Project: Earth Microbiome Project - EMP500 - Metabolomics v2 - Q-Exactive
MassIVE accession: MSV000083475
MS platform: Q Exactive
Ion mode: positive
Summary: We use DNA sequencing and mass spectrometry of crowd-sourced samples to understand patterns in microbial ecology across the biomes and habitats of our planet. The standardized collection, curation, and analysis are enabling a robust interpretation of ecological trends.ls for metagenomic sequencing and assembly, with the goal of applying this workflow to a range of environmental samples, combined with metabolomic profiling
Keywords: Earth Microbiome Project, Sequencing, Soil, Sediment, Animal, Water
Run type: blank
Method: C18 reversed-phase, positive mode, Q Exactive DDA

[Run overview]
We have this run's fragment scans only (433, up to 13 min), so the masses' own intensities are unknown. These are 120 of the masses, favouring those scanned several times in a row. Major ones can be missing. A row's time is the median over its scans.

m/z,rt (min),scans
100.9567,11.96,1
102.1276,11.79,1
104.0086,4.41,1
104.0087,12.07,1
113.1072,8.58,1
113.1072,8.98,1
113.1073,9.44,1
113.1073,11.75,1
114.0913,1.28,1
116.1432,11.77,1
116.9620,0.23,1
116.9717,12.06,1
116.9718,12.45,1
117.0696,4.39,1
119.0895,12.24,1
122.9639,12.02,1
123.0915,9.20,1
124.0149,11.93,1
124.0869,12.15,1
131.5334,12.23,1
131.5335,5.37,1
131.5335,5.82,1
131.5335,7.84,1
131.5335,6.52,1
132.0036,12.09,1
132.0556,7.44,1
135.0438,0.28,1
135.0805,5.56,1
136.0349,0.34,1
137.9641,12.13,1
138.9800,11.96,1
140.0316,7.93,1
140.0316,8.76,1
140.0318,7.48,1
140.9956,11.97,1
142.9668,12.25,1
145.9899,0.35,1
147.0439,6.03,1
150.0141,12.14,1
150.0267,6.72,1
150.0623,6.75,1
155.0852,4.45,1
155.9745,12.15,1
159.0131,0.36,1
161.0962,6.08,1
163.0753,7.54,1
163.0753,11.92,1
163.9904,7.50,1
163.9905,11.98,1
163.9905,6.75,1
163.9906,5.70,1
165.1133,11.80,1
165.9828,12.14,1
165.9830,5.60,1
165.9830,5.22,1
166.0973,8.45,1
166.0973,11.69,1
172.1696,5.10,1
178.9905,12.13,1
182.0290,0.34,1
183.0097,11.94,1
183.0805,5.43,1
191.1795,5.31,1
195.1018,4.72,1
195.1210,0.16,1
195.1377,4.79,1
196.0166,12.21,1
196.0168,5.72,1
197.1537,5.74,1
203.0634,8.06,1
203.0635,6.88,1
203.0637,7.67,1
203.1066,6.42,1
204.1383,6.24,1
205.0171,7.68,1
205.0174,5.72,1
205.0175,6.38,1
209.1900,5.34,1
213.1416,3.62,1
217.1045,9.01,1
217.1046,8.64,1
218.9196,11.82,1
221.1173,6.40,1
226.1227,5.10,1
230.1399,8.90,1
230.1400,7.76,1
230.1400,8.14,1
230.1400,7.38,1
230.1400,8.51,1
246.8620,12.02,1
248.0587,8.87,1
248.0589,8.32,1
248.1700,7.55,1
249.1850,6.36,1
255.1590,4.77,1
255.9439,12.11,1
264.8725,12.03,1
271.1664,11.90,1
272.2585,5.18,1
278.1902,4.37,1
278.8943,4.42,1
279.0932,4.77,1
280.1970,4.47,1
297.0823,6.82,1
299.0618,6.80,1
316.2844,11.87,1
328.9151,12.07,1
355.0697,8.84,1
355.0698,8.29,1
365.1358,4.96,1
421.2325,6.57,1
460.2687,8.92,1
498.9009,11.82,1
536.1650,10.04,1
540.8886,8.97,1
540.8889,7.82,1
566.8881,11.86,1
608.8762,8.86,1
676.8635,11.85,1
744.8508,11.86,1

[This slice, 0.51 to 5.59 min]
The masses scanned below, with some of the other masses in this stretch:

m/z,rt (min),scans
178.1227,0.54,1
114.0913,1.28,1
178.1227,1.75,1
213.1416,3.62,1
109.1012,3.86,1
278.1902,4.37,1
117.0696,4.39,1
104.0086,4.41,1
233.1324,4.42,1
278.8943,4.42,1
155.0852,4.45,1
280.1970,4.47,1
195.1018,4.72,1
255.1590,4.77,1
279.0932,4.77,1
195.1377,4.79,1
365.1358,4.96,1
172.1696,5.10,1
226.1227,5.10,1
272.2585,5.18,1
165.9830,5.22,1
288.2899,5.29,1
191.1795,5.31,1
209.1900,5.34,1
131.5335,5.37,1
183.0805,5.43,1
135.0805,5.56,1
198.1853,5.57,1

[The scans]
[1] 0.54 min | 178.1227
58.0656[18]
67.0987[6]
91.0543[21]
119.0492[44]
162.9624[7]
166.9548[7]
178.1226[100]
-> The ion is C11H16NO+. Confidence 1.00.
Structure candidates for C11H16NO [M]+, most likely first:
  (3-formylphenyl)methyl-trimethylazanium, C[N+](C)(C)Cc1cccc(C=O)c1 (34%)
  (2-formylphenyl)methyl-trimethylazanium, C[N+](C)(C)Cc1ccccc1C=O (27%)
  trimethyl(phenacyl)azanium, C[N+](C)(C)CC(=O)c1ccccc1 (16%)
  (4-formylphenyl)methyl-trimethylazanium, C[N+](C)(C)Cc1ccc(C=O)cc1 (4%)
  none of these (19%)
Fragment ions:
  58.0656 = C3H8N+
  91.0543 = C7H7+
  119.0492 = C8H7O+
  178.1226 = precursor

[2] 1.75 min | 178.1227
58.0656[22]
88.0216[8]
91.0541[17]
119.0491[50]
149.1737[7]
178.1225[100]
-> The ion is C11H16NO+. Confidence 1.00. Class: Benzene and substituted derivatives.
Structure candidates for C11H16NO [M]+, most likely first:
  (3-formylphenyl)methyl-trimethylazanium, C[N+](C)(C)Cc1cccc(C=O)c1 (34%)
  (2-formylphenyl)methyl-trimethylazanium, C[N+](C)(C)Cc1ccccc1C=O (27%)
  trimethyl(phenacyl)azanium, C[N+](C)(C)CC(=O)c1ccccc1 (16%)
  (4-formylphenyl)methyl-trimethylazanium, C[N+](C)(C)Cc1ccc(C=O)cc1 (4%)
  none of these (19%)
Fragment ions:
  58.0656 = C3H8N+
  91.0541 = C7H7+
  119.0491 = C8H7O+
  178.1225 = precursor

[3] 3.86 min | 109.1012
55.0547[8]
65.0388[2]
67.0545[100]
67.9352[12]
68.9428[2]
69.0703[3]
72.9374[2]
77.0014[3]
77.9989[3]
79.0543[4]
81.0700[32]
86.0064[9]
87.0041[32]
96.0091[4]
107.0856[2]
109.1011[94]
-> The ion is C8H13+. Confidence 1.00.
Fragment ions:
  55.0547 = C4H7+
  67.0545 = C5H7+
  81.0700 = C6H9+
  109.1011 = precursor

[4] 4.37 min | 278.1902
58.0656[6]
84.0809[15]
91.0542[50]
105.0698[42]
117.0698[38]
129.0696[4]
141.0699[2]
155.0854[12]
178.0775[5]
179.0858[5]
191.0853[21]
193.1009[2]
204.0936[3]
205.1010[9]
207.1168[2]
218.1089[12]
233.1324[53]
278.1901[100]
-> Level 2: Amitriptyline | C20H23N | [M+H]+ | CN(C)CCC=C1c2ccccc2CCc2ccccc21.
Fragment ions:
  58.0656 = C3H8N+ dimethyliminium
  84.0809 = C5H10N+
  91.0542 = C7H7+ benzyl/tropylium
  105.0698 = C8H9+
  117.0698 = C9H9+
  129.0696 = C10H9+
  141.0699 = C11H9+
  155.0854 = C12H11+
  179.0858 = C14H11+
  191.0853 = C15H11+
  193.1009 = C15H13+
  205.1010 = C16H13+
  207.1168 = C16H15+
  218.1089 = C17H14+•
  233.1324 = C18H17+
  278.1901 = precursor

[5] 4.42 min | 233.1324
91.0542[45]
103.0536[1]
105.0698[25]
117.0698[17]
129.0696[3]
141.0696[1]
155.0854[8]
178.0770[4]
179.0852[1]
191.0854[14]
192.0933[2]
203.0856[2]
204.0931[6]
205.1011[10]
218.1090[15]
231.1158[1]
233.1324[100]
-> The ion is C18H17+. Confidence 1.00.
Fragment ions:
  91.0542 = C7H7+
  105.0698 = C8H9+
  117.0698 = C9H9+
  129.0696 = C10H9+
  155.0854 = C12H11+
  191.0854 = C15H11+
  203.0856 = C16H11+
  204.0931 = C16H12+•
  205.1011 = C16H13+
  218.1090 = C17H14+•
  233.1324 = precursor

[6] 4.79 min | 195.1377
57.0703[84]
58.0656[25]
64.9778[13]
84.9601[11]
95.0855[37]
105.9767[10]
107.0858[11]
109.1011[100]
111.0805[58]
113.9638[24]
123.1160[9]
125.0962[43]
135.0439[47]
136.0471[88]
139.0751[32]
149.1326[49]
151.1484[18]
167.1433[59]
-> The ion is C12H19O2+. Confidence 0.98.
Fragment ions:
  57.0703 = C4H9+
  95.0855 = C7H11+
  107.0858 = C8H11+
  109.1011 = C8H13+
  111.0805 = C7H11O+
  123.1160 = C9H15+
  125.0962 = C8H13O+
  139.0751 = C8H11O2+
  149.1326 = C11H17+
  151.1484 = C11H19+
  167.1433 = C11H19O+

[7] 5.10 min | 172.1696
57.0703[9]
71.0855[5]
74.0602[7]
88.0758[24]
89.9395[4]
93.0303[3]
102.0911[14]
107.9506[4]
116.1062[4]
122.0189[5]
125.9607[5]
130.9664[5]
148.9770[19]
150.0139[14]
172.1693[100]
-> C10H22NO+; most likely C10H21NO as [M+H]+. No structure assigned. Confidence 0.97.
Structure candidates for C10H21NO [M+H]+, most likely first:
  Decanamide, CCCCCCCCCC(N)=O (48%)
  none of these (52%)
Fragment ions:
  57.0703 = C4H9+
  71.0855 = C5H11+
  74.0602 = C3H8NO+
  88.0758 = C4H10NO+
  102.0911 = C5H12NO+
  116.1062 = C6H14NO+
  172.1693 = precursor

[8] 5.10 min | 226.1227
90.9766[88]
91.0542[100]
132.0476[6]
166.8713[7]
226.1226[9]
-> The ion is C15H16NO+. Confidence 0.92.
Fragment ions:
  91.0542 = C7H7+
  226.1226 = precursor

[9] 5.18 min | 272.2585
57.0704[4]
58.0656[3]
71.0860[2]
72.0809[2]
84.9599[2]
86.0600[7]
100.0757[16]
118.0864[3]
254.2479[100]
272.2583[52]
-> C16H34NO2+; most likely C16H33NO2 as [M+H]+. No structure assigned. Confidence 0.81.
Structure candidates for C16H33NO2 [M+H]+, most likely first:
  CCCCCCCCCCCCN1CCOC(O)C1 (in silico) (11%)
  none of these (89%)
Fragment ions:
  86.0600 = C4H8NO+
  100.0757 = C5H10NO+
  254.2479 = C16H32NO+
  272.2583 = precursor

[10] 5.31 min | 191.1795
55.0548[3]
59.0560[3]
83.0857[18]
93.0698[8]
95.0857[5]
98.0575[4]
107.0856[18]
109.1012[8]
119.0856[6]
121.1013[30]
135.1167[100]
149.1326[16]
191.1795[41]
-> The ion is C14H23+. Confidence 1.00.
Fragment ions:
  83.0857 = C6H11+
  93.0698 = C7H9+
  95.0857 = C7H11+
  107.0856 = C8H11+
  109.1012 = C8H13+
  119.0856 = C9H11+
  121.1013 = C9H13+
  135.1167 = C10H15+
  149.1326 = C11H17+
  191.1795 = precursor

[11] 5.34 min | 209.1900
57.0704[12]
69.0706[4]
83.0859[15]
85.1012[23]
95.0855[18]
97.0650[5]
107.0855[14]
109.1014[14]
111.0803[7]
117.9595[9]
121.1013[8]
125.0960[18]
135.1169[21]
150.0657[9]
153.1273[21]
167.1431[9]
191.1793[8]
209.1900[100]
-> The ion is C14H25O+. Confidence 1.00.
Fragment ions:
  57.0704 = C4H9+
  69.0706 = C5H9+
  83.0859 = C6H11+
  85.1012 = C6H13+
  95.0855 = C7H11+
  97.0650 = C6H9O+
  107.0855 = C8H11+
  109.1014 = C8H13+
  111.0803 = C7H11O+
  121.1013 = C9H13+
  125.0960 = C8H13O+
  135.1169 = C10H15+
  153.1273 = C10H17O+
  167.1431 = C11H19O+
  191.1793 = C14H23+
  209.1900 = precursor

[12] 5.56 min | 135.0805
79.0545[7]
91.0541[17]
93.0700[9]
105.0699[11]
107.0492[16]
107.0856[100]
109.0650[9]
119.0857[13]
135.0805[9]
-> The ion is C9H11O+. Confidence 1.00.
Fragment ions:
  79.0545 = C6H7+
  91.0541 = C7H7+
  93.0700 = C7H9+
  105.0699 = C8H9+
  107.0492 = C7H7O+
  107.0856 = C8H11+
  109.0650 = C7H9O+
  135.0805 = precursor

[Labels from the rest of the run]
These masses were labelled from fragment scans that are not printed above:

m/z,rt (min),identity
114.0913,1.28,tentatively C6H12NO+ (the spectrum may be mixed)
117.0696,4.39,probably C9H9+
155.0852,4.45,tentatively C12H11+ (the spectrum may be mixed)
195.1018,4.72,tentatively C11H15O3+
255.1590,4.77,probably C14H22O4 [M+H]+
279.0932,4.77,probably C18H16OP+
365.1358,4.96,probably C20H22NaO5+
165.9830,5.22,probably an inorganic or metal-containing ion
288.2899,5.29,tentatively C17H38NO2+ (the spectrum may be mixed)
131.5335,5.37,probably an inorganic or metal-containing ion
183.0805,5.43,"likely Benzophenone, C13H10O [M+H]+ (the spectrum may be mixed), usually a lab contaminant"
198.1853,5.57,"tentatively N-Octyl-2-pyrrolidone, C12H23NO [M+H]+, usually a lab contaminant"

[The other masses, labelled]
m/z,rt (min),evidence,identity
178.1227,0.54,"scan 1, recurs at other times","C11H16NO+ (perhaps background, or a peak's tail)"
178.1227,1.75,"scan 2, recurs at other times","C11H16NO+ (perhaps background, or a peak's tail)"
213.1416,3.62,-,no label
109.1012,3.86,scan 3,C8H13+
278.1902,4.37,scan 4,"putatively Amitriptyline, C20H23N [M+H]+"
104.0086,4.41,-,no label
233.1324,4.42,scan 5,C18H17+
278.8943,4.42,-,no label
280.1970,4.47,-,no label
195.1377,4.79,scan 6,C12H19O2+
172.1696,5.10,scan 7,probably C10H21NO [M+H]+
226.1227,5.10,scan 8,C15H16NO+
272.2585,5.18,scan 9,probably C16H33NO2 [M+H]+
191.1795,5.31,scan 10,C14H23+
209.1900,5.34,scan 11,C14H25O+
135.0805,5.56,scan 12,C9H11O+